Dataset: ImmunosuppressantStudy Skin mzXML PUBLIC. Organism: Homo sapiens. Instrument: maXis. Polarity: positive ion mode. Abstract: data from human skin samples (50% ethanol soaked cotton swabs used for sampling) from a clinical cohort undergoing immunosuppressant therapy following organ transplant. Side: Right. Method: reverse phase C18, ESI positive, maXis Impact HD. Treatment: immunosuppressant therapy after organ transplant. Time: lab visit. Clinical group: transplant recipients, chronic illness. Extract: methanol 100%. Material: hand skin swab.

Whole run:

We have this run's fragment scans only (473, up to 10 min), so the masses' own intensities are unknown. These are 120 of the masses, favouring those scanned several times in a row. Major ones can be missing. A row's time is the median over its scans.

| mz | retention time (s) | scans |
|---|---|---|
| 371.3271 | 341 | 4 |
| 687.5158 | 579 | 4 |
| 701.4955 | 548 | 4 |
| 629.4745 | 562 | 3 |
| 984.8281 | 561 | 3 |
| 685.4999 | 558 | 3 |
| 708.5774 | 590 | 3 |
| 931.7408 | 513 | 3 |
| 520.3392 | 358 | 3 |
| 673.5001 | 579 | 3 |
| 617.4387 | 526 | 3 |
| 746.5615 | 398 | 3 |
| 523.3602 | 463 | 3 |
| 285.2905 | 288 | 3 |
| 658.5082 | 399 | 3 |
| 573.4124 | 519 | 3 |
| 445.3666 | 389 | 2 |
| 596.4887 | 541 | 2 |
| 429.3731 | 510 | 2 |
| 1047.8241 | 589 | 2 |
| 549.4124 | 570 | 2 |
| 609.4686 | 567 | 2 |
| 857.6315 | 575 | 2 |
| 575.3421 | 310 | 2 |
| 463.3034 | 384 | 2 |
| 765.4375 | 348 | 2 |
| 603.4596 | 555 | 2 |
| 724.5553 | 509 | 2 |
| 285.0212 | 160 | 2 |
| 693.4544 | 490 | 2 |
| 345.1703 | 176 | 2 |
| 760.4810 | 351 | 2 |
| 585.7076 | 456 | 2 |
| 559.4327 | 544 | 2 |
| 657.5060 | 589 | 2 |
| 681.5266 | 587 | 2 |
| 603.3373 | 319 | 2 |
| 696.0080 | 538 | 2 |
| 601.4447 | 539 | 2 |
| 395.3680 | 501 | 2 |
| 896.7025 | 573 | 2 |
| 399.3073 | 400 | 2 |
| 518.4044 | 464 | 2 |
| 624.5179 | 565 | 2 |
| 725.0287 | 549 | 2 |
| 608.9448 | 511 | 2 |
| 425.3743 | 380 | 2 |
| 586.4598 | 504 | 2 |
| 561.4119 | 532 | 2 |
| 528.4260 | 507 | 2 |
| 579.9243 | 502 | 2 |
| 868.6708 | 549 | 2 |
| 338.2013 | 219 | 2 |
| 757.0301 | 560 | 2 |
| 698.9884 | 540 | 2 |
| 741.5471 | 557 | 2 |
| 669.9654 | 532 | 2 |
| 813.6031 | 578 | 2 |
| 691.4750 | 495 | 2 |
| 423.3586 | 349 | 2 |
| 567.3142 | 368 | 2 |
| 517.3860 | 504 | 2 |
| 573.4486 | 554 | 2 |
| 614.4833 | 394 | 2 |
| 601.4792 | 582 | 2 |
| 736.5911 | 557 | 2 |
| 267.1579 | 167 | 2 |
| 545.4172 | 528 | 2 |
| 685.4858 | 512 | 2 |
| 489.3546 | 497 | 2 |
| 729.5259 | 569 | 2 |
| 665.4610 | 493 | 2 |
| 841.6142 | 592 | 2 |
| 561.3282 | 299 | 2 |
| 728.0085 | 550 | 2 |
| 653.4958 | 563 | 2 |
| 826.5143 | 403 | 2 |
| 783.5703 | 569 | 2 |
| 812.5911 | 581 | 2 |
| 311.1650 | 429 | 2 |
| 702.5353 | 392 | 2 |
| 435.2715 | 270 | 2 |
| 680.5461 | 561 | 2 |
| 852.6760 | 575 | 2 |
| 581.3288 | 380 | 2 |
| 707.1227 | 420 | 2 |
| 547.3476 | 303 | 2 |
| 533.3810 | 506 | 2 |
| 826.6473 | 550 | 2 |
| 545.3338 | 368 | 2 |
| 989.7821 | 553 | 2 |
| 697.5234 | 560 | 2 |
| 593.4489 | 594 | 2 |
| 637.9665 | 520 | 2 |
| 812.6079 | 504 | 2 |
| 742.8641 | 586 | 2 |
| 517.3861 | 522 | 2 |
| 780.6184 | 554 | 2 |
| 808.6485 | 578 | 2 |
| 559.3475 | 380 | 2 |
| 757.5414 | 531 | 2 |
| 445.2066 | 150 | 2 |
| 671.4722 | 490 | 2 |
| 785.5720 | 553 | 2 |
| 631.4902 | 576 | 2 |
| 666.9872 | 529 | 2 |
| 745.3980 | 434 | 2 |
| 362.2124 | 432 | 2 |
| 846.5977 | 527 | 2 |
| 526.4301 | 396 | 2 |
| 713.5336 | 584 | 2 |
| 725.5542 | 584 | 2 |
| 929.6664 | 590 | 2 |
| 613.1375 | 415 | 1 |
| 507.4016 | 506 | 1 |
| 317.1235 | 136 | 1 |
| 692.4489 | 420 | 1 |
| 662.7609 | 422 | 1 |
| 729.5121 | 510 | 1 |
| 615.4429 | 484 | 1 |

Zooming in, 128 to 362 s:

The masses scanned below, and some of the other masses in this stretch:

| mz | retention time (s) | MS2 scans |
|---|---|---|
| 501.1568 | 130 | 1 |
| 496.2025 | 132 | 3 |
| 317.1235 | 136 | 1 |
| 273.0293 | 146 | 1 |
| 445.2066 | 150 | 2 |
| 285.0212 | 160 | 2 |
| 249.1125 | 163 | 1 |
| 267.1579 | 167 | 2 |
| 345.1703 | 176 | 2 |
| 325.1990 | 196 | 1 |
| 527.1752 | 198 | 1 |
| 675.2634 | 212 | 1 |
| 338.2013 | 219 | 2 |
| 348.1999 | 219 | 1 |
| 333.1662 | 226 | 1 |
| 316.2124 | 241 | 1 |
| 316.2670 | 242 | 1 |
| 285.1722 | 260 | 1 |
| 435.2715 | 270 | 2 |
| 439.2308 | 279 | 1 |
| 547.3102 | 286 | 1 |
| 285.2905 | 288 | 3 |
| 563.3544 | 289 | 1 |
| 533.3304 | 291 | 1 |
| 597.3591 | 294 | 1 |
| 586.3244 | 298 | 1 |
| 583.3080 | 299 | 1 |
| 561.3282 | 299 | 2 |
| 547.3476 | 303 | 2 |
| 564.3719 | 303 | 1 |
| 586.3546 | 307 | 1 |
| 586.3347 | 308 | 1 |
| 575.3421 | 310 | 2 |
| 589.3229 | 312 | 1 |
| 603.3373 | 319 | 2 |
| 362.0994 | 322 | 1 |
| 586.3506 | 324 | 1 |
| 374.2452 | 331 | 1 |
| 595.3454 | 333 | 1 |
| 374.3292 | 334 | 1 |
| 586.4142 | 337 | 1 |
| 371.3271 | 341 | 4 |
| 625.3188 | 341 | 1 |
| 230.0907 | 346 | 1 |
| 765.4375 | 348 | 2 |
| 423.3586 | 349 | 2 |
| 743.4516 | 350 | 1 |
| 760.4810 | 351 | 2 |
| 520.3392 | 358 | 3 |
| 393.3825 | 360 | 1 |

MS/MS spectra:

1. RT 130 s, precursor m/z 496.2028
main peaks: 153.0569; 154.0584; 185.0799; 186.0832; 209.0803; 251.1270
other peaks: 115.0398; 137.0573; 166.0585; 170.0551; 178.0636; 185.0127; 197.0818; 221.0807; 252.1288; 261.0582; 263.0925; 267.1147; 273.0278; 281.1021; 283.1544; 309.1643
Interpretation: Assigned ions: 251.1270 C14H19O4+, 221.0807 C12H13O4+, 209.0803 C11H13O4+, 185.0799 C9H13O4+. Ion formula C20H34NO13+; adduct and structure open.

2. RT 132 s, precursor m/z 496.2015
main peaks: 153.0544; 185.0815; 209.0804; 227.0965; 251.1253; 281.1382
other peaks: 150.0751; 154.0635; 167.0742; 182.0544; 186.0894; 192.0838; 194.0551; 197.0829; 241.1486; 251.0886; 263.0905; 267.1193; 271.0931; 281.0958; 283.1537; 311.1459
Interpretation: Assigned product ions: 281.1382 C15H21O5+, 209.0804 C11H13O4+, 185.0815 C9H13O4+, 153.0544 C8H9O3+. [M+NH4]+ of C20H30O13; probably Kelampayoside A, COc1cc(OC2OC(COC3OCC(O)(CO)C3O)C(O)C(O)C2O)cc(OC)c1OC or a near isomer.
Ranked candidates for C20H30O13 [M+NH4]+:
- Kelampayoside A, COc1cc(OC2OC(COC3OCC(O)(CO)C3O)C(O)C(O)C2O)cc(OC)c1OC, p=25%
- COc1cc(OC2OC(COC3OCC(O)C(O)C3O)C(O)C(O)C2O)cc(OC)c1OC, p=9%
- COc1cc(OC2OC(COC3OC(CO)C(O)C3O)C(O)C(O)C2O)cc(OC)c1OC, p=5%
- none of these, p=61%

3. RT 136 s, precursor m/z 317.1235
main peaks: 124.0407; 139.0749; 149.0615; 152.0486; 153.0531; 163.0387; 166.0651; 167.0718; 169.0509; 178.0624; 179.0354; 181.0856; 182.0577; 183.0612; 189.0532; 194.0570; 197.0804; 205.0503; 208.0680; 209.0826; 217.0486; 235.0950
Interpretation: Tentative composition C15H17N4O4+. The call may need more than this one scan.

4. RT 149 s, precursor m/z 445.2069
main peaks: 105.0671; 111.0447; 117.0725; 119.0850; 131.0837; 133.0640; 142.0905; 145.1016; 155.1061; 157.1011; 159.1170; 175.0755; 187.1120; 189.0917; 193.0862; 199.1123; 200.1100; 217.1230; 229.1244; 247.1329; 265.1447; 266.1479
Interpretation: Neutral losses: C6H12O6 (a hexose) to 265.1447. Level 3: C21H32O10 | [M+H]+ | CC(C=CC1(O)C2(C)COC1(C)CC(OC1OC(CO)C(O)C(O)C1O)C2)=CC(=O)O or isomer. Class: Prenol lipids.

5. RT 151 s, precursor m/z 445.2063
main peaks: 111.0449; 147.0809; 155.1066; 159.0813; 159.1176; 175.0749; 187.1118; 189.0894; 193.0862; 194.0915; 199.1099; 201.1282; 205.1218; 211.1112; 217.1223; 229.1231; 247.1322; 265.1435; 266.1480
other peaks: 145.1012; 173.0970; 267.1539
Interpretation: The precursor loses C6H12O6 (a hexose) to 265.1435. Level 2: C21H32O10 | [M+H]+ | CC(C=CC1(O)C2(C)COC1(C)CC(OC1OC(CO)C(O)C(O)C1O)C2)=CC(=O)O Stereochemistry is not determined. Belongs to Lipids and lipid-like molecules > Prenol lipids.

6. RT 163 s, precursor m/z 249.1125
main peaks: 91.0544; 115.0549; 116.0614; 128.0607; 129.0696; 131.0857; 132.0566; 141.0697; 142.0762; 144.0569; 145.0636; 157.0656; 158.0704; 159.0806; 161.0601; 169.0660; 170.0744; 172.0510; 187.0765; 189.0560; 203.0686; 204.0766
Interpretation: Assigned product ions: 187.0765 C12H11O2+, 159.0806 C11H11O+, 157.0656 C11H9O+, 141.0697 C11H9+, 129.0696 C10H9+, 115.0549 C9H7+. Ion formula C14H17O4+; adduct and structure open.

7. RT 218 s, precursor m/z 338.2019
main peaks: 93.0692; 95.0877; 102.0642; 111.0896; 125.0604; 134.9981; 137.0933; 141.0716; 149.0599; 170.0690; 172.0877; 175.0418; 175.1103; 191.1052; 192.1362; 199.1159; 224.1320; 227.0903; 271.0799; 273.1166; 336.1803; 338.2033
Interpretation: Small ions: 125.0604 C7H9O2+, 93.0692 C7H9+.

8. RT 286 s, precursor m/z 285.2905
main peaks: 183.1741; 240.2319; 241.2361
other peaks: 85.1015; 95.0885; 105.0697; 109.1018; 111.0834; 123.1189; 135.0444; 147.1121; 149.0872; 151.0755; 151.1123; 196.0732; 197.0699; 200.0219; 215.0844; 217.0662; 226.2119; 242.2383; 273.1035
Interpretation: Fragments: 240.2319 C15H30NO+, 183.1741 C12H23O+, 105.0697 C8H9+, 85.1015 C6H13+. Likely formula C17H36N2O ([M+H]+, ion C17H37N2O+).
Ranked candidates for C17H36N2O [M+H]+:
- N-[3-(Dimethylamino)propyl]dodecanamide, CCCCCCCCCCCC(=O)NCCCN(C)C, p=13%
- N-[2-(dimethylamino)ethyl]tridecanamide, CCCCCCCCCCCCC(=O)NCCN(C)C, p=4%
- none of these, p=83%

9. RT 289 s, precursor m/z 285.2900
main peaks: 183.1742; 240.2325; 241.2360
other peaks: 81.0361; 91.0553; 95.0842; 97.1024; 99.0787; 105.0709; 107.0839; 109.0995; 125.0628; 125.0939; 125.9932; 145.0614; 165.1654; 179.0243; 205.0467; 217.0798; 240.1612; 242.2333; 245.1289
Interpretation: Fragment formulas: 240.2325 C15H30NO+, 183.1742 C12H23O+, 105.0709 C8H9+, 91.0553 C7H7+. Likely formula C17H36N2O ([M+H]+, ion C17H37N2O+).
Ranked candidates for C17H36N2O [M+H]+:
- N-[2-(dimethylamino)ethyl]tridecanamide, CCCCCCCCCCCCC(=O)NCCN(C)C, p=15%
- N-[3-(Dimethylamino)propyl]dodecanamide, CCCCCCCCCCCC(=O)NCCCN(C)C, p=10%
- N-[3-(ethylamino)propyl]dodecanamide, CCCCCCCCCCCC(=O)NCCCNCC, p=4%
- none of these, p=71%

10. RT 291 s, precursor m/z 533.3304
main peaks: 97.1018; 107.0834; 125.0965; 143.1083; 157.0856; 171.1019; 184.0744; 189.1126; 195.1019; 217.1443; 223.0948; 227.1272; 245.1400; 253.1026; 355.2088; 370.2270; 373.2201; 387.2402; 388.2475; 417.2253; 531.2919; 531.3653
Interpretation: Tentative composition C27H49O10+.

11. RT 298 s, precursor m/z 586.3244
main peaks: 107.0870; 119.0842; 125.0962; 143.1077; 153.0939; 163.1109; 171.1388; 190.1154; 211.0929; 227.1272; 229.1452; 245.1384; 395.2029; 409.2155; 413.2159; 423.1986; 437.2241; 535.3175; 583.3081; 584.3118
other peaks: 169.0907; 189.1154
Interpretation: Small ions: 171.1388 C10H19O2+, 143.1077 C8H15O2+.

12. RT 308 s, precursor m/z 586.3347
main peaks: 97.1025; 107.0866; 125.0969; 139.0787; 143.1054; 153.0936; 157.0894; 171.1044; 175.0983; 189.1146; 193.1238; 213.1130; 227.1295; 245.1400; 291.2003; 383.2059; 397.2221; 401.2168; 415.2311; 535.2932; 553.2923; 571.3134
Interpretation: Small ions: 125.0969 C8H13O+, 107.0866 C8H11+.

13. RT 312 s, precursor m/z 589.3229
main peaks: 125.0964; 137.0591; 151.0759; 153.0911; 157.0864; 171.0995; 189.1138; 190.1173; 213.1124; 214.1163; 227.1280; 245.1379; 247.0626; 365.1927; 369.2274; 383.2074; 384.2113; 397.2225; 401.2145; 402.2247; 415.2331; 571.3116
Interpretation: Tentative composition C29H49O12+. This ion alone may not settle the call.

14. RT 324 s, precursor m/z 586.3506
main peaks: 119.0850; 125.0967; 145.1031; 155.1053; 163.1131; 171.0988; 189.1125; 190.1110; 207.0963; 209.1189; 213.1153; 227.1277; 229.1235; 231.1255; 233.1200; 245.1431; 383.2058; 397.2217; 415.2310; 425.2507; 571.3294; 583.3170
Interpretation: Small ions: 125.0967 C8H13O+, 119.0850 C9H11+.

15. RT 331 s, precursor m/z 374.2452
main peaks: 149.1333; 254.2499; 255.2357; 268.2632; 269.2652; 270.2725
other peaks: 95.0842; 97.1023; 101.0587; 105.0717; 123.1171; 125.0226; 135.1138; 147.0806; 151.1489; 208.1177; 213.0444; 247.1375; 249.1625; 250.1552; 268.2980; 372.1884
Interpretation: Small ions: 151.1489 C11H19+, 149.1333 C11H17+, 123.1171 C9H15+.

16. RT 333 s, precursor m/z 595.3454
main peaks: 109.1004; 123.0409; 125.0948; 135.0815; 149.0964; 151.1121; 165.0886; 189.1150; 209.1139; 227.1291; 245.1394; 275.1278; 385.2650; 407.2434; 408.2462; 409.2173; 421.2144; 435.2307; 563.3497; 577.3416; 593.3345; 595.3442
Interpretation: Small ions: 151.1121 C10H15O+, 149.0964 C10H13O+, 135.0815 C9H11O+.

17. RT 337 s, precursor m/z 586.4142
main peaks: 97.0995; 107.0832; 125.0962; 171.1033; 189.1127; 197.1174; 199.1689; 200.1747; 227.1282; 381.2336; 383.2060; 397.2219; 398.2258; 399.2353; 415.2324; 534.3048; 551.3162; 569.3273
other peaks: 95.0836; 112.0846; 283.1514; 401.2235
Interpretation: Tentatively CCCCCCCCCC(=O)OCCOCCOCCOCCOCCOCCOCCOCCOCCO (C28H56O11, [M+NH4]+). This scan alone may not settle the call.
Ranked candidates for C28H56O11 [M+NH4]+:
- CCCCCCCCCC(=O)OCCOCCOCCOCCOCCOCCOCCOCCOCCO, p=69%
- none of these, p=31%

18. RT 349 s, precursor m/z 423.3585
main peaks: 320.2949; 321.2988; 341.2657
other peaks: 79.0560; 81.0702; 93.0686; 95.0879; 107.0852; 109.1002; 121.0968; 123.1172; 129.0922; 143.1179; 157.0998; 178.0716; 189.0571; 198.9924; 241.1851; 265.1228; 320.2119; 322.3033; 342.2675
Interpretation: [M+H]+ of C25H46N2O3; a weak lead is CCCCCC=CCC=CCCCCCCCC(=O)NCCC[N+](C)(C)CC(=O)[O-] or something close to it. This scan alone may not settle the call.

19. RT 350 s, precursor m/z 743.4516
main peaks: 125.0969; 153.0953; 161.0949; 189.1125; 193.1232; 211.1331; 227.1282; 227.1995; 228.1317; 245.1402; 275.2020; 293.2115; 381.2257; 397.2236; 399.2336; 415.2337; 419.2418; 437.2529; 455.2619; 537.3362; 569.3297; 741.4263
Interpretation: Small ions: 125.0969 C8H13O+.

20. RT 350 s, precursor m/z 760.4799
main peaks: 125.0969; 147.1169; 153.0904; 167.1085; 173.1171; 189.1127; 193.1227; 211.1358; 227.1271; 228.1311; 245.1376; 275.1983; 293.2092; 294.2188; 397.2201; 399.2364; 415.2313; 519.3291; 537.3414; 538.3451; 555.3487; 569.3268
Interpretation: Small ions: 147.1169 C11H15+, 125.0969 C8H13O+.

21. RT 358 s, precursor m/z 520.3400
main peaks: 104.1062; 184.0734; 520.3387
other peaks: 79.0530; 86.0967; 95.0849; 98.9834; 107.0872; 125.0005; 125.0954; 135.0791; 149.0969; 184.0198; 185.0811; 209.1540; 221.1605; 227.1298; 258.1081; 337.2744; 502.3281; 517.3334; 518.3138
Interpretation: Assigned ions: 184.0734 C5H15NO4P+, 125.0005 C2H6O4P+, 104.1062 C5H14NO+. Lipid: LPC 18:2 (C26H50NO7P, [M+H]+). The chain is known only by its carbons and double bonds.

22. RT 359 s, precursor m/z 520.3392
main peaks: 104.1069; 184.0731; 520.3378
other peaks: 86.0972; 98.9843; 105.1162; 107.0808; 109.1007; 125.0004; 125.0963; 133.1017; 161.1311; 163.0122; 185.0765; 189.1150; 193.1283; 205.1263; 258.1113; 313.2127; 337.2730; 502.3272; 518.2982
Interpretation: Peaks explained: 502.3272 C26H49NO6P+, 184.0731 C5H15NO4P+, 104.1069 C5H14NO+, 86.0972 C5H12N+. LPC 18:2, C26H50NO7P, [M+H]+; lysophosphatidylcholine by its class-specific fragments.

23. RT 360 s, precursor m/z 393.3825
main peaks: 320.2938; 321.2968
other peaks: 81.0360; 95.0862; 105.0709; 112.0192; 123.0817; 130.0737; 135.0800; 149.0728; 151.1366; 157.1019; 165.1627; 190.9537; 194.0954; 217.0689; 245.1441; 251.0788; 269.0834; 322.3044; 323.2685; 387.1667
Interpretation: Tentative composition C25H49N2O+. This scan alone may not settle the call.
Ranked candidates:
- CCCCCC=CCC=CCCCCCCCC(=O)NCCC[N+](C)(C)CC as [M]+, p=10%
- N-[3-(butylamino)propyl]octadeca-9,12-dienamide, CCCCCC=CCC=CCCCCCCCC(=O)NCCCNCCCC as [M+H]+, p=5%
- none of these, p=85%

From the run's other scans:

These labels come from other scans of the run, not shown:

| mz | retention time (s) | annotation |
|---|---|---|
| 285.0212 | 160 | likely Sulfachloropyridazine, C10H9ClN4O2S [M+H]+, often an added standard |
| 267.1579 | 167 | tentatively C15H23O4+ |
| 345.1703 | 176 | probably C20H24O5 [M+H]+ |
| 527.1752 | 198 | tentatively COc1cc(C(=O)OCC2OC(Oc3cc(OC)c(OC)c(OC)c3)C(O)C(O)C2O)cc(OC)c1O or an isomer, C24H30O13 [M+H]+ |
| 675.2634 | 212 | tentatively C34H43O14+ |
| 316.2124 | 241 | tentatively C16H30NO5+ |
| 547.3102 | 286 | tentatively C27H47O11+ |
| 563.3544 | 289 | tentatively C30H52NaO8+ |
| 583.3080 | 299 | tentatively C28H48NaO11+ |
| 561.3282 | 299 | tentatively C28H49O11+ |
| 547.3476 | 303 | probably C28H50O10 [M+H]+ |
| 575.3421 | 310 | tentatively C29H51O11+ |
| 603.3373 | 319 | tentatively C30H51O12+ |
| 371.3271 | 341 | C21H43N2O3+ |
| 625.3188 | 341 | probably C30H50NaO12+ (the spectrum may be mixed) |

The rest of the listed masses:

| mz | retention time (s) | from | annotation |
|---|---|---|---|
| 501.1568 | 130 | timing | probably [M+Na]+ of the molecule that gives 496.2025 (likely Kelampayoside A or an isomer) |
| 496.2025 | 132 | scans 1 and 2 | likely Kelampayoside A or an isomer, C20H30O13 [M+NH4]+ |
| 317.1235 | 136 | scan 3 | tentatively C15H17N4O4+ |
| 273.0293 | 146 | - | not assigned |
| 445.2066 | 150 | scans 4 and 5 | putatively CC(C=CC1(O)C2(C)COC1(C)CC(OC1OC(CO)C(O)C(O)C1O)C2)=CC(=O)O or an isomer, C21H32O10 [M+H]+ |
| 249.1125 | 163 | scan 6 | C14H17O4+ |
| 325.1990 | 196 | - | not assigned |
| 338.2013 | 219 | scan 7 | not assigned |
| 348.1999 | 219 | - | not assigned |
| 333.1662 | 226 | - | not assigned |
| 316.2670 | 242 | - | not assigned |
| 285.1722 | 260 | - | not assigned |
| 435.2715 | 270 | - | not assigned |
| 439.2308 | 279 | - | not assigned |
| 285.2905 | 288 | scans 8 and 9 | probably C17H36N2O [M+H]+ |
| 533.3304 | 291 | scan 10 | tentatively C27H49O10+ |
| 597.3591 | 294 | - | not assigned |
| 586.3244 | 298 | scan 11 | not assigned |
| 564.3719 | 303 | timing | probably [M+NH4]+ of the molecule that gives 547.3476 (C28H50O10) |
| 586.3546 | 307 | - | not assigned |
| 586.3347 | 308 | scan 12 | not assigned |
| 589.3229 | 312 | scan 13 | tentatively C29H49O12+ |
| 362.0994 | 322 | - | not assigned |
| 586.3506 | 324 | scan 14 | not assigned |
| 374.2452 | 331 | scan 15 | not assigned |
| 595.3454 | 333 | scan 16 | not assigned |
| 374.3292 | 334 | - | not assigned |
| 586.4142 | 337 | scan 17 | tentatively CCCCCCCCCC(=O)OCCOCCOCCOCCOCCOCCOCCOCCOCCO, C28H56O11 [M+NH4]+, usually a lab contaminant |
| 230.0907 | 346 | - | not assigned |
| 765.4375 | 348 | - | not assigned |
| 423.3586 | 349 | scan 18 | tentatively CCCCCC=CCC=CCCCCCCCC(=O)NCCC[N+](C)(C)CC(=O)[O-] or an isomer, C25H46N2O3 [M+H]+ |
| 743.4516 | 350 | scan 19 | not assigned |
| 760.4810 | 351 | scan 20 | not assigned |
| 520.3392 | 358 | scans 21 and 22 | LPC 18:2, C26H50NO7P [M+H]+ |
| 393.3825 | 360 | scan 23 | tentatively C25H49N2O+ |

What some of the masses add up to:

- At 132 s, 2 masses probably come from one molecule, likely Kelampayoside A or an isomer (C20H30O13): 496.2025 [M+NH4]+ and 501.1568 [M+Na]+.
- At 303 s, 2 masses probably come from one molecule, C28H50O10: 547.3476 [M+H]+ and 564.3719 [M+NH4]+.